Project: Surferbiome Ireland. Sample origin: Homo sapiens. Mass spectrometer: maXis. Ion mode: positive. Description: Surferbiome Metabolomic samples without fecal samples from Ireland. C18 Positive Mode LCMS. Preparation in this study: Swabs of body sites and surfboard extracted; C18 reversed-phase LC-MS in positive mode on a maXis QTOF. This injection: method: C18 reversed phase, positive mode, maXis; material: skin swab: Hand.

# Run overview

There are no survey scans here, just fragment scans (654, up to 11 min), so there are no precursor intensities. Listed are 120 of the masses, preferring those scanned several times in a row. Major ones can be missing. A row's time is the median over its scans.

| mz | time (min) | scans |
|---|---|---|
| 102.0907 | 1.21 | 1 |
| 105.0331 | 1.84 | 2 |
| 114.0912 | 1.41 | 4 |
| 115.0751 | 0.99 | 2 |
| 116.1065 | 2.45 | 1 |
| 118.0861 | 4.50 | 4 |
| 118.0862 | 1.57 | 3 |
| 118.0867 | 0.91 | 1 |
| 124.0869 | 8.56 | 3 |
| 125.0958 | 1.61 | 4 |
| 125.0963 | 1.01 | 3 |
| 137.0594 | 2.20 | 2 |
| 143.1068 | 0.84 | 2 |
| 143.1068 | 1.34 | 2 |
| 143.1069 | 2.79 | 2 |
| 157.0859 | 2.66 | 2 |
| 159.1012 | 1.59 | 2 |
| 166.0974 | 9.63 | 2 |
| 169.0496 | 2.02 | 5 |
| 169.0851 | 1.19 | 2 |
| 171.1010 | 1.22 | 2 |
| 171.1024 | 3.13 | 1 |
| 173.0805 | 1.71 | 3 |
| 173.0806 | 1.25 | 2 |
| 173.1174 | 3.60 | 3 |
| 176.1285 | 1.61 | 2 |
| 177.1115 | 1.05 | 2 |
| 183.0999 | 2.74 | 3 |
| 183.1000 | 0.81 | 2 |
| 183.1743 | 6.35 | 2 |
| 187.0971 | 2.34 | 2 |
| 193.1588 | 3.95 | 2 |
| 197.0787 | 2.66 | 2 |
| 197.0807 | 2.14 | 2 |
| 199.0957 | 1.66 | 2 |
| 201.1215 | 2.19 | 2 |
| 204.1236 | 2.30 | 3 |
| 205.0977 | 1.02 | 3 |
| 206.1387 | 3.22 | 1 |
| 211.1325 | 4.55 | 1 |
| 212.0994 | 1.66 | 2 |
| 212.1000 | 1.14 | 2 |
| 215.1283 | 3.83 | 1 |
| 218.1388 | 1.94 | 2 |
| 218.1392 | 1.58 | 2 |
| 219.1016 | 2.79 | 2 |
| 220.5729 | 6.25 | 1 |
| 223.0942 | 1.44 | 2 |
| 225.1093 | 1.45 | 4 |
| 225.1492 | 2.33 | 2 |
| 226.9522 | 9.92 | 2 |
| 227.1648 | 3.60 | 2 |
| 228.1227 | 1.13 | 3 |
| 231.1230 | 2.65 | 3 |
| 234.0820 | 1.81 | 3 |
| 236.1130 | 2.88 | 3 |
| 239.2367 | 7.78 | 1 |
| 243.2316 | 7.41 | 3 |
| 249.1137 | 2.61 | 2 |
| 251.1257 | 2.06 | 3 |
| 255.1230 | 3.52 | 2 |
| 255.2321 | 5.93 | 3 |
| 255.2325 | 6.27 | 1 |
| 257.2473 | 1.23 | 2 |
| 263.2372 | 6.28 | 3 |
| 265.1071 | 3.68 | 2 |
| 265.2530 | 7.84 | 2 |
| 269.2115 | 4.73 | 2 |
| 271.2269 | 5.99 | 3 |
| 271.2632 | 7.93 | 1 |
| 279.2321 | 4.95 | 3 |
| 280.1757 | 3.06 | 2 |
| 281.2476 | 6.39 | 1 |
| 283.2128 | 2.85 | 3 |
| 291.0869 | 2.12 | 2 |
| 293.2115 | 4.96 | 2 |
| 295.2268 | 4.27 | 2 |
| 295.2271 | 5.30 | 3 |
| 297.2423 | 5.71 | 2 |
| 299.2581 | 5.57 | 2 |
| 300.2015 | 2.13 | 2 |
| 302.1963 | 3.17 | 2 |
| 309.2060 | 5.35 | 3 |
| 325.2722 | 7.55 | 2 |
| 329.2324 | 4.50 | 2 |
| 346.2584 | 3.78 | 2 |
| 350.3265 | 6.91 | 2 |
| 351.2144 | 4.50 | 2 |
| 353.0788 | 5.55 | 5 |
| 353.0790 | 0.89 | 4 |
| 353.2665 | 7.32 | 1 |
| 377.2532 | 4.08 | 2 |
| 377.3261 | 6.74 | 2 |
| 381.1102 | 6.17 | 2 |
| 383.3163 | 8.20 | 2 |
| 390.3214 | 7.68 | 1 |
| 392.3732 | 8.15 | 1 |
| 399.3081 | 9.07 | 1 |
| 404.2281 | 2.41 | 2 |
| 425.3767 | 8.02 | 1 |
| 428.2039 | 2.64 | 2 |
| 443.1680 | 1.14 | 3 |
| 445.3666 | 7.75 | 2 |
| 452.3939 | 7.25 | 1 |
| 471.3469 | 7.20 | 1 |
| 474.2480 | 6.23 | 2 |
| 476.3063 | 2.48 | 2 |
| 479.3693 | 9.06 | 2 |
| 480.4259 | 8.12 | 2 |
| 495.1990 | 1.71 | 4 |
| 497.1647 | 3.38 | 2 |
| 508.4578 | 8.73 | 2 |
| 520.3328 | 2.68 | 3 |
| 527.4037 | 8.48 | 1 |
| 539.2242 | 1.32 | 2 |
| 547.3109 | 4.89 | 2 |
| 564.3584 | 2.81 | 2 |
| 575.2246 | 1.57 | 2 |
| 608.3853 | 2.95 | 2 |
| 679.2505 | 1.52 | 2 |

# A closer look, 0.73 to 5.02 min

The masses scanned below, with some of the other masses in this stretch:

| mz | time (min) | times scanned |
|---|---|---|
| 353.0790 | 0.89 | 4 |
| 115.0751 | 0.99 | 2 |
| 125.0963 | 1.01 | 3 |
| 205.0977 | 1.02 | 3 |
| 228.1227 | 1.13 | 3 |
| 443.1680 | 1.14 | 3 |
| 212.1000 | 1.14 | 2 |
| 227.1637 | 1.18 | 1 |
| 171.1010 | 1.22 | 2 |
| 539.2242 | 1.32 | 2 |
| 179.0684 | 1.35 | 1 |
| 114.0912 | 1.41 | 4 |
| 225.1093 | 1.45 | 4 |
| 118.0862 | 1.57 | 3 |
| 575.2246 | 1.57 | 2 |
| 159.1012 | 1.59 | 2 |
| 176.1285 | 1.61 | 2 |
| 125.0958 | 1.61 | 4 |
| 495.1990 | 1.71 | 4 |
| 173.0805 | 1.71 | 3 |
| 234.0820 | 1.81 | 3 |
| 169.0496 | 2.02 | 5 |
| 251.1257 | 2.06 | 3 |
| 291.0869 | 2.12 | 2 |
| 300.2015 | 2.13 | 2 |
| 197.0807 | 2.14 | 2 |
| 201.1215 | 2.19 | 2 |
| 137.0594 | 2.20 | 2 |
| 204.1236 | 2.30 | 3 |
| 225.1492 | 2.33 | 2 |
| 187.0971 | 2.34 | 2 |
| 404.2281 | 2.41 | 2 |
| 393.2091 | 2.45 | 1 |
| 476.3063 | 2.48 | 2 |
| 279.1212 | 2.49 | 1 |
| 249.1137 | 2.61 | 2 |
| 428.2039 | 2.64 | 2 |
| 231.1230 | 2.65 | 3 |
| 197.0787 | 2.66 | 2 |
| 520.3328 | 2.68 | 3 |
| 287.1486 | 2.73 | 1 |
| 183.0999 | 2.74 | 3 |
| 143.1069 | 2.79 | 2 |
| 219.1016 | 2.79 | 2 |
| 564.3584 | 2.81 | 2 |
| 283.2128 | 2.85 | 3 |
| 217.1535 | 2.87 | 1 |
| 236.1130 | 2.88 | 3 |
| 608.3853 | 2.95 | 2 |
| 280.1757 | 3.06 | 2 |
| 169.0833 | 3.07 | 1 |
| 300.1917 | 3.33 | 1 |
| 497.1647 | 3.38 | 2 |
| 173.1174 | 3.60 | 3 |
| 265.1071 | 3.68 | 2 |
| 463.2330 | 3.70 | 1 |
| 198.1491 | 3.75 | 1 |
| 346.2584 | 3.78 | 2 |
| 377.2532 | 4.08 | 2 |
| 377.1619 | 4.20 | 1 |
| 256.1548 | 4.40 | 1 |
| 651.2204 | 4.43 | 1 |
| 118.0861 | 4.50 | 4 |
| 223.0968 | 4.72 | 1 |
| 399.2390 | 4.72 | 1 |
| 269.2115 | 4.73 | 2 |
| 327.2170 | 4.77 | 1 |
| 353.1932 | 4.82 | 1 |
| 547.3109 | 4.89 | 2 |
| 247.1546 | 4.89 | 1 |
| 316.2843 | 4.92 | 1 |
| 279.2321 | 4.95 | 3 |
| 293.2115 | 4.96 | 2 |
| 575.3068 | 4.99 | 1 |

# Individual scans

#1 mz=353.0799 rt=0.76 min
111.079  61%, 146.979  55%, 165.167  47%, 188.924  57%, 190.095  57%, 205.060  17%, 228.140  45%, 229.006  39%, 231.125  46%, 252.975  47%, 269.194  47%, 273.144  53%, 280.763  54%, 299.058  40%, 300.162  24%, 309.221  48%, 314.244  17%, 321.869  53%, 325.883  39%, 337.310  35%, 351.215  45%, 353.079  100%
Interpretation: Tentative composition C18H18KO5+. This ion alone may not settle the call. Much of the strong signal is not assigned to this ion.

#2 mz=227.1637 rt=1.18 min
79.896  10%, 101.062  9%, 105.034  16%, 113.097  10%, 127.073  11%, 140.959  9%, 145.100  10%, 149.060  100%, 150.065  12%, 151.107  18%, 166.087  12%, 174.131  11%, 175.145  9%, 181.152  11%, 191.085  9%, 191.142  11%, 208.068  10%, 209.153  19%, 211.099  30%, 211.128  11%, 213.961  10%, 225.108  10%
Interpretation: Tentative composition C13H23O3+. A better scan would help confirm this. Much of the strong signal is not assigned to this ion.

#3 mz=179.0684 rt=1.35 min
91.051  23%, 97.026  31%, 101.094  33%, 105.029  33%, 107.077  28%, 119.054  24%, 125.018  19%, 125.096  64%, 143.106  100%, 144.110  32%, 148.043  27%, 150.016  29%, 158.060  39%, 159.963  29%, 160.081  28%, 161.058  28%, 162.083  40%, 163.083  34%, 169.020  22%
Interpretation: Precursor loses H2O to 161.058.

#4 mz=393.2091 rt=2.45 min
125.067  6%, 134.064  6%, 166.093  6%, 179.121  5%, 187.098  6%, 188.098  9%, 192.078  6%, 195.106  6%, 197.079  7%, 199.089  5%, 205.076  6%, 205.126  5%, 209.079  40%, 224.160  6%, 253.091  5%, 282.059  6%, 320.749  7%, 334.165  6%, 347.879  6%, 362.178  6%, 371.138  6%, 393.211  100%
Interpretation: Tentative composition C16H34NaO9+. This ion alone may not settle the call.

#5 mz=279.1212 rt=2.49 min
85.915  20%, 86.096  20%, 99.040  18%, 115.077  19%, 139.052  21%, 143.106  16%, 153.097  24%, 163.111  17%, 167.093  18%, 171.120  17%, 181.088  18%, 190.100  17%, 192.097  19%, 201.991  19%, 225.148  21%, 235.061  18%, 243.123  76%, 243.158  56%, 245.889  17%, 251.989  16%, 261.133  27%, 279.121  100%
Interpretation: Fragments with one fitting formula: 86.096 C5H12N+. Commonly read as 86.096 (leucine or isoleucine immonium), though other structures fit.

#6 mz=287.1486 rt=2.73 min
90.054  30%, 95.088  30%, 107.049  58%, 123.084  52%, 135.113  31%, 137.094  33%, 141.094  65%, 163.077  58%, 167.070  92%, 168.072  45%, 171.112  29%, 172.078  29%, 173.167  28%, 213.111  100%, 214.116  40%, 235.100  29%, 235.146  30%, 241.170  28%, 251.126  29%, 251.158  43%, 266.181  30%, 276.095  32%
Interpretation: Precursor loses 2 H2O to 251.126. Fragments with one fitting formula: 90.054 C3H8NO2+.

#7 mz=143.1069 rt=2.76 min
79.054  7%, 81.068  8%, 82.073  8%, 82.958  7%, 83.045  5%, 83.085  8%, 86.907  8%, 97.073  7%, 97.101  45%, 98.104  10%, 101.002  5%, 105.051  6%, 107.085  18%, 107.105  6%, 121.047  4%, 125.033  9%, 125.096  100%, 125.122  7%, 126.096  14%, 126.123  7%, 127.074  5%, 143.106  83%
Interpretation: Likely formula C8H14O2 ([M+H]+, ion C8H15O2+). A better scan would help confirm this.
Peak assignments:
  143.106: C8H15O2+ (precursor)
  127.074: C7H11O2+ (loss of CH4)
  125.096: C8H13O+ (loss of H2O)
  107.085: C8H11+ (loss of 2 H2O)
  97.101: C7H13+ (loss of CH2O2)
  83.085: C6H11+ (loss of C2H4O2)
  79.054: C6H7+
Ranked candidates for C8H14O2 [M+H]+:
  4,6-dimethyloxepan-2-one, CC1COC(=O)CC(C)C1 (10%)
  CCCC1CCCC(=O)O1 (9%)
  gamma-Octanolactone, CCCCC1CCC(=O)O1 (6%)
  none of these (75%)

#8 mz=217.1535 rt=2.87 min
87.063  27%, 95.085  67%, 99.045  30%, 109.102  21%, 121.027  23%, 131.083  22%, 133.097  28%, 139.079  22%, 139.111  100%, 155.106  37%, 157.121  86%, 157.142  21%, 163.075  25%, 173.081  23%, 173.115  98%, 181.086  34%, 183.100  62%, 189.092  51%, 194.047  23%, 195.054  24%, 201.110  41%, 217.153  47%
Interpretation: Fragments with one fitting formula: 133.097 C5H13N2O2+, 99.045 C5H7O2+.

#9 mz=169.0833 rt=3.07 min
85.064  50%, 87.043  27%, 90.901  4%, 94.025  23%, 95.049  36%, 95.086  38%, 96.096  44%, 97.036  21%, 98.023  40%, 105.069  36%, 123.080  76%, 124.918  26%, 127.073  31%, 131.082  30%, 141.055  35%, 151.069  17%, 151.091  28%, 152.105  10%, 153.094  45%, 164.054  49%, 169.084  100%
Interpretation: Tentative composition C7H14NaO3+. May be an in-source fragment.

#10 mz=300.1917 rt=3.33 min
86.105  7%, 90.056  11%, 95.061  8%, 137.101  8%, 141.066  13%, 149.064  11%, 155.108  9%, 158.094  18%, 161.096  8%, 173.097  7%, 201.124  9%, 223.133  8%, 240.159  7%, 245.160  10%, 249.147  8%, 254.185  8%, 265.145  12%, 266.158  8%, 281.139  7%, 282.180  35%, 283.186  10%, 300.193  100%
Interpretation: Precursor loses H2O to 282.180, CH2O2 to 254.185. Candidate ion formulas, none certain: C14H26N3O4+ 0.85. Top candidate: [M+H]+ of C14H25N3O4. Assuming C14H26N3O4+: fragment formulas: 282.180 C14H24N3O3+, 254.185 C13H24N3O2+, 240.159 C13H22NO3+, 223.133 C13H19O3+, 201.124 C9H17N2O3+, 173.097 C12H13O+, 161.096 C11H13O+, 141.066 C6H9N2O2+, 95.061 C5H7N2+, 90.056 C3H8NO2+.

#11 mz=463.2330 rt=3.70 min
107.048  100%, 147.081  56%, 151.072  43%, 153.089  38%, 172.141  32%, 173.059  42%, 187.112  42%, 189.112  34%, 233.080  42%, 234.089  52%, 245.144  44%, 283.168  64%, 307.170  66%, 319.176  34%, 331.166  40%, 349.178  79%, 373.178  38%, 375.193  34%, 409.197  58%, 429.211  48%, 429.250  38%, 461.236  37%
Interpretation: Ion formula C25H35O8+; adduct and structure open. A better scan would help confirm this.

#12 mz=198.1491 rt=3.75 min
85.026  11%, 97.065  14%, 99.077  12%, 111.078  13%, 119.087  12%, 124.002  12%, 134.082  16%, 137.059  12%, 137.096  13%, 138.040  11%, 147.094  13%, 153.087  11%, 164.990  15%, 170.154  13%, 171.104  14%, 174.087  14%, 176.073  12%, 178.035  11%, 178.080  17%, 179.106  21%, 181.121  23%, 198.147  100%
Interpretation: Likely formula C11H19NO2 ([M+H]+, ion C11H20NO2+). Much of the strong signal is not assigned to this ion.

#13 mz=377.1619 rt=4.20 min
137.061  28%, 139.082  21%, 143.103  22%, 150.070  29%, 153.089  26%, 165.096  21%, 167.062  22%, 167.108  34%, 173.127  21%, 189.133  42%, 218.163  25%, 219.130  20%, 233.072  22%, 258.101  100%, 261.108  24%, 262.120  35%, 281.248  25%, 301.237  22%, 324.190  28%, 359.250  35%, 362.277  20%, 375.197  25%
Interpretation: Not annotated.

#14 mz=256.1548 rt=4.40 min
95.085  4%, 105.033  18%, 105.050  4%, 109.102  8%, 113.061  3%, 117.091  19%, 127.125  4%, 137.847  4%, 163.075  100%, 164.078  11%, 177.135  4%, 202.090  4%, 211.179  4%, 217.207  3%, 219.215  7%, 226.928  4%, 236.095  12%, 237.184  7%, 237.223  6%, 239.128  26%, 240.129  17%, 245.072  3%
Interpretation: Ion formula C13H22NO4+; adduct and structure open. A better scan would help confirm this.
Peak assignments:
  239.128: C13H19O4+ (loss of NH3)
  163.075: C10H11O2+
  117.091: C6H13O2+ (loss of C7H9NO2)
  109.102: C8H13+ (loss of C5H9NO4)
  105.033: C7H5O+

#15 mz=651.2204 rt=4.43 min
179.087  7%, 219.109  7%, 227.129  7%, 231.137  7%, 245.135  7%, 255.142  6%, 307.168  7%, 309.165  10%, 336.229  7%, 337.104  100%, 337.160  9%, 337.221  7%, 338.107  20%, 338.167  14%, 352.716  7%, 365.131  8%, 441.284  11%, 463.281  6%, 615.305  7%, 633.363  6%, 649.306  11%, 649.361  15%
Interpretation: Tentative composition C36H36NaO10+.
Peak assignments:
  338.167: C25H22O+•
  337.104: C18H18NaO5+
  309.165: C24H21+
  245.135: C10H22NaO5+
  227.129: C12H19O4+

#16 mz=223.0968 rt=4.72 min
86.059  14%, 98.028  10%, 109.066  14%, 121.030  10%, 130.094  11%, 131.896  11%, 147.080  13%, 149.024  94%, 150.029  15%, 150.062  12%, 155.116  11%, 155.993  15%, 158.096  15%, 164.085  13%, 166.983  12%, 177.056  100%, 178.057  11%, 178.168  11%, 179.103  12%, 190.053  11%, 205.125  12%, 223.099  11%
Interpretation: [M+H]+ of C12H14O4; best candidate, uncertain: Diethyl phthalate, CCOC(=O)c1ccccc1C(=O)OCC.

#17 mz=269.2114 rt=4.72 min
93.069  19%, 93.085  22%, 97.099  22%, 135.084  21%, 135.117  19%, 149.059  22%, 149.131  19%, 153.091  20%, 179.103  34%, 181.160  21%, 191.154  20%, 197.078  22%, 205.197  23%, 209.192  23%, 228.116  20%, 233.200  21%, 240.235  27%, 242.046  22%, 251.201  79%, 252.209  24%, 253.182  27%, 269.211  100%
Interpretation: Ion formula C16H29O3+; adduct and structure open. Much of the strong signal is not assigned to this ion.

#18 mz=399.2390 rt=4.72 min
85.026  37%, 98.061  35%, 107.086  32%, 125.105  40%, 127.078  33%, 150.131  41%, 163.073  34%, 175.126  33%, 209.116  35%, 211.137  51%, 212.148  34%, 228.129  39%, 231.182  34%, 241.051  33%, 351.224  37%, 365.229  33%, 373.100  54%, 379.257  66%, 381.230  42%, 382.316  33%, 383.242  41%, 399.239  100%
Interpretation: Tentative composition C21H35O7+. A better scan would help confirm this. Much of the strong signal is not assigned to this ion.

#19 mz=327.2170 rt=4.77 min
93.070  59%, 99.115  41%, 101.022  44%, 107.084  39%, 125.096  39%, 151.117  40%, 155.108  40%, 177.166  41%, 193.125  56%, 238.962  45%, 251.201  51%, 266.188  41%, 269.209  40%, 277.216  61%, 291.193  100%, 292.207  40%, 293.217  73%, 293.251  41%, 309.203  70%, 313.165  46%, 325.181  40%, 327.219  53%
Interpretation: Tentative composition C18H31O5+. A better scan would help confirm this. Much of the strong signal is not assigned to this ion.

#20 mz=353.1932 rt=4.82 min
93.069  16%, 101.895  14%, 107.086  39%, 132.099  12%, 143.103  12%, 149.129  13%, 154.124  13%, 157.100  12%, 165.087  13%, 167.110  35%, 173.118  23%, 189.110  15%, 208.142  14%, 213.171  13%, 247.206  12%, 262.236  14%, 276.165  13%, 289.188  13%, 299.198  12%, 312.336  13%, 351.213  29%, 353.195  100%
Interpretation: Tentative composition C17H30NaO6+. This ion alone may not settle the call.

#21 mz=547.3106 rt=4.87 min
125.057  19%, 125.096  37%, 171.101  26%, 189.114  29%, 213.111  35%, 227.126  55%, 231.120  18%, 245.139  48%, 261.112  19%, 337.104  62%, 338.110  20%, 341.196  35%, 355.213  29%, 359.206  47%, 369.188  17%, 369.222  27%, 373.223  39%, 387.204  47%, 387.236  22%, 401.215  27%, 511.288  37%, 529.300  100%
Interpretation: Precursor loses H2O to 529.300, 2 H2O to 511.288.

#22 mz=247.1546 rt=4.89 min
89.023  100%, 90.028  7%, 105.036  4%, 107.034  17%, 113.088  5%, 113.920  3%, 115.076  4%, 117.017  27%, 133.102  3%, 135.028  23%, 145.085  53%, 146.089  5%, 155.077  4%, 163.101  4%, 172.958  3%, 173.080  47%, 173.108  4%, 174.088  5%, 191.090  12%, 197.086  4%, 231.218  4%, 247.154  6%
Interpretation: [M+H]+ of C12H22O5, probably dibutyl (s)-malate, CCCCOC(=O)CC(O)C(=O)OCCCC.
Peak assignments:
  247.154: C12H23O5+ (precursor)
  173.080: C8H13O4+ (loss of C4H10O)
  145.085: C7H13O3+ (loss of C5H10O2)
  117.017: C4H5O4+ (loss of C8H18O)
  107.034: C3H7O4+ (loss of C9H16O)
  89.023: C3H5O3+ (loss of C9H18O2)
Ranked candidates for C12H22O5 [M+H]+:
  dibutyl (s)-malate, CCCCOC(=O)CC(O)C(=O)OCCCC (73%)
  none of these (27%)

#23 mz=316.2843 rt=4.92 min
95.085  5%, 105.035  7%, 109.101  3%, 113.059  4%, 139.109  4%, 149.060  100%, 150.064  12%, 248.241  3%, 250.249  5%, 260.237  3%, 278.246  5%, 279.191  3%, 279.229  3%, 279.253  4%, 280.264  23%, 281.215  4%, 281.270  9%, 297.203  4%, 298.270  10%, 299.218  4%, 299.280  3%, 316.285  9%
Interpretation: Likely formula C18H37NO3 ([M+H]+, ion C18H38NO3+).

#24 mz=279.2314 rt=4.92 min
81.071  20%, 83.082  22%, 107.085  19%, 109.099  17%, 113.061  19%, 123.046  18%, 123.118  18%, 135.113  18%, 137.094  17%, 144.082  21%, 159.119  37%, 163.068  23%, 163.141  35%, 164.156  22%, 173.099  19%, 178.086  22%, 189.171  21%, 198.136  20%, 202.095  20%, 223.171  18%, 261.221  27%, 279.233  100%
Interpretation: Ion formula C18H31O2+; adduct and structure open. A better scan would help confirm this. Much of the strong signal is not assigned to this ion.

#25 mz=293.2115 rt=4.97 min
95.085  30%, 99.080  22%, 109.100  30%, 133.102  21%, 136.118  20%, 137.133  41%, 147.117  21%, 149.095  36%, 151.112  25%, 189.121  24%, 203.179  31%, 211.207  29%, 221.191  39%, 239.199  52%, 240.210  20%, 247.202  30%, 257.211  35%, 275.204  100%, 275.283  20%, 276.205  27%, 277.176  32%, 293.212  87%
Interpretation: Ion formula C18H29O3+; adduct and structure open.

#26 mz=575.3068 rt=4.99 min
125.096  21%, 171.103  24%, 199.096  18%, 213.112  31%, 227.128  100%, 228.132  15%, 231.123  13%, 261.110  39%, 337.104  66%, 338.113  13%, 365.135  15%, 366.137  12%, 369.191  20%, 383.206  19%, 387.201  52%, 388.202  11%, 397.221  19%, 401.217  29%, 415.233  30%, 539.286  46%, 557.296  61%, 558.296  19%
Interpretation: Tentative composition C28H47O12+.
Peak assignments:
  557.296: C28H45O11+ (loss of H2O)
  539.286: C28H43O10+ (loss of 2 H2O)
  415.233: C21H35O8+ (loss of C7H12O4)
  401.217: C20H33O8+ (loss of C8H14O4)
  397.221: C21H33O7+ (loss of C7H14O5)
  387.201: C19H31O8+ (loss of C9H16O4)
  383.206: C20H31O7+ (loss of C8H16O5)
  369.191: C19H29O7+
  231.123: C11H19O5+
  227.128: C12H19O4+
  213.112: C11H17O4+
  199.096: C10H15O4+
  125.096: C8H13O+

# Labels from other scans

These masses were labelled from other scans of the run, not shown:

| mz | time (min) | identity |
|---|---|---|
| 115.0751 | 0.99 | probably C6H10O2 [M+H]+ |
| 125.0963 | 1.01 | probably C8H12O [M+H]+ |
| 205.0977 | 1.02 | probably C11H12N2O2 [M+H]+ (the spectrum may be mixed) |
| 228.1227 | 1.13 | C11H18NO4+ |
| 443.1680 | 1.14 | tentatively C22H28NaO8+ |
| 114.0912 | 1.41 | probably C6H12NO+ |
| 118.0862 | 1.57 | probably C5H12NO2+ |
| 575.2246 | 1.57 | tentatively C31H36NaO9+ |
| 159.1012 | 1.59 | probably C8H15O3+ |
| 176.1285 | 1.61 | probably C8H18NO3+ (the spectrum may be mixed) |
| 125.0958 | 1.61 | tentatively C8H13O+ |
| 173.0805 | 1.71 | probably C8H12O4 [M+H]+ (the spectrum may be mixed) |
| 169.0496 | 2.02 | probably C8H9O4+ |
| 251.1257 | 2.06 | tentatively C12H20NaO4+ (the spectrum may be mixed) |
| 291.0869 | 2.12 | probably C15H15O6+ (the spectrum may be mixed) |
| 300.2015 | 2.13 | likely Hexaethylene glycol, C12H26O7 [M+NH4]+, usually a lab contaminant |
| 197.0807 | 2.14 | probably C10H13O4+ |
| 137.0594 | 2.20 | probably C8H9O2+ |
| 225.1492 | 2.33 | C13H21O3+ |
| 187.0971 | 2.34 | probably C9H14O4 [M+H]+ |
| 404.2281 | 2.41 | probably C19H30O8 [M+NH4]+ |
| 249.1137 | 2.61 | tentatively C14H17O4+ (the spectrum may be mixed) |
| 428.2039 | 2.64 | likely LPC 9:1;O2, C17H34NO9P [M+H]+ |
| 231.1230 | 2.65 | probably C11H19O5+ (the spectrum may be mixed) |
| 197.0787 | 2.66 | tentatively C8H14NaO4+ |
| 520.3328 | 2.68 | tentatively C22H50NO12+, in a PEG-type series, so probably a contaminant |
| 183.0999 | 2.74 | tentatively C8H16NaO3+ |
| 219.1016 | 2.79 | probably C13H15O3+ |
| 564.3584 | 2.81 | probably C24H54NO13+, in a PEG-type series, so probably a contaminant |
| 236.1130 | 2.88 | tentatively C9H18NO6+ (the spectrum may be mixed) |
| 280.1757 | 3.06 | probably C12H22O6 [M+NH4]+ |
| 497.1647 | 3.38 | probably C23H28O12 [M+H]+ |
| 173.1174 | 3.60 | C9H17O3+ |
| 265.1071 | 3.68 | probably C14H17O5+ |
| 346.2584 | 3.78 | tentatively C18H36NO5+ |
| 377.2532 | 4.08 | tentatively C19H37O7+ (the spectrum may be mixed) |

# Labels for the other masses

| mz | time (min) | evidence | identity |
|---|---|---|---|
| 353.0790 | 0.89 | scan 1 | tentatively C18H18KO5+ (the spectrum may be mixed) |
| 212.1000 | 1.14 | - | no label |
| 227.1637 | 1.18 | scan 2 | tentatively C13H23O3+ (the spectrum may be mixed) |
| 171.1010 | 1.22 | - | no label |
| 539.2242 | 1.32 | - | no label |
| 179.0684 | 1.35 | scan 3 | no label |
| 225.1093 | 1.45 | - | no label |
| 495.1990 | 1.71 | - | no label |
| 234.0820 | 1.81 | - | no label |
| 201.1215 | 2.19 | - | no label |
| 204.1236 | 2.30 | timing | probably [M+NH4]+ of the molecule that gives 187.0971 (C9H14O4) |
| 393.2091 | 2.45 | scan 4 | tentatively C16H34NaO9+ |
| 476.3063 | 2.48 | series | probably an ethoxylated polymer, in a series with steps of C2H4O |
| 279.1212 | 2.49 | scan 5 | no label |
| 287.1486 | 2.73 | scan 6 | no label |
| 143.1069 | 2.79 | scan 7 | probably C8H14O2 [M+H]+ |
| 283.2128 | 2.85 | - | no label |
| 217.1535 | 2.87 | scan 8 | no label |
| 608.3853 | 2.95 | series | probably an ethoxylated polymer, in a series with steps of C2H4O |
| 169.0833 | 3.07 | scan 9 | tentatively C7H14NaO3+ |
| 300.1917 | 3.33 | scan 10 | no label |
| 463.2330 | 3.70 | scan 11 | probably C25H35O8+ |
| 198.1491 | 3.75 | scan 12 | probably C11H19NO2 [M+H]+ (the spectrum may be mixed) |
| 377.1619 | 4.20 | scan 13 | no label |
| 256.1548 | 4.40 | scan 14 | probably C13H22NO4+ |
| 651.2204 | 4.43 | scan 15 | tentatively C36H36NaO10+ |
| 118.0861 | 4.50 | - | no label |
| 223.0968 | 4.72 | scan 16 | tentatively Diethyl phthalate, C12H14O4 [M+H]+, usually a lab contaminant |
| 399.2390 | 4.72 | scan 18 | tentatively C21H35O7+ (the spectrum may be mixed) |
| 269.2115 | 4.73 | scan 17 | probably C16H29O3+ (the spectrum may be mixed) |
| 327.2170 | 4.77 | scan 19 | tentatively C18H31O5+ (the spectrum may be mixed) |
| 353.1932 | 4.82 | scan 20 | tentatively C17H30NaO6+ |
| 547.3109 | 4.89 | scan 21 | no label |
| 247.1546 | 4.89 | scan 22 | likely dibutyl (s)-malate, C12H22O5 [M+H]+, usually a lab contaminant |
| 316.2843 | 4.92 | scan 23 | probably C18H37NO3 [M+H]+ |
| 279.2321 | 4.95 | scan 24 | probably C18H31O2+ (the spectrum may be mixed) |
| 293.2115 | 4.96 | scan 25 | probably C18H29O3+ |
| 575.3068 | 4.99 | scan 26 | tentatively C28H47O12+ |

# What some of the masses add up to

- At 2.34 min, 2 masses probably come from one molecule, C9H14O4: 187.0971 [M+H]+ and 204.1236 [M+NH4]+.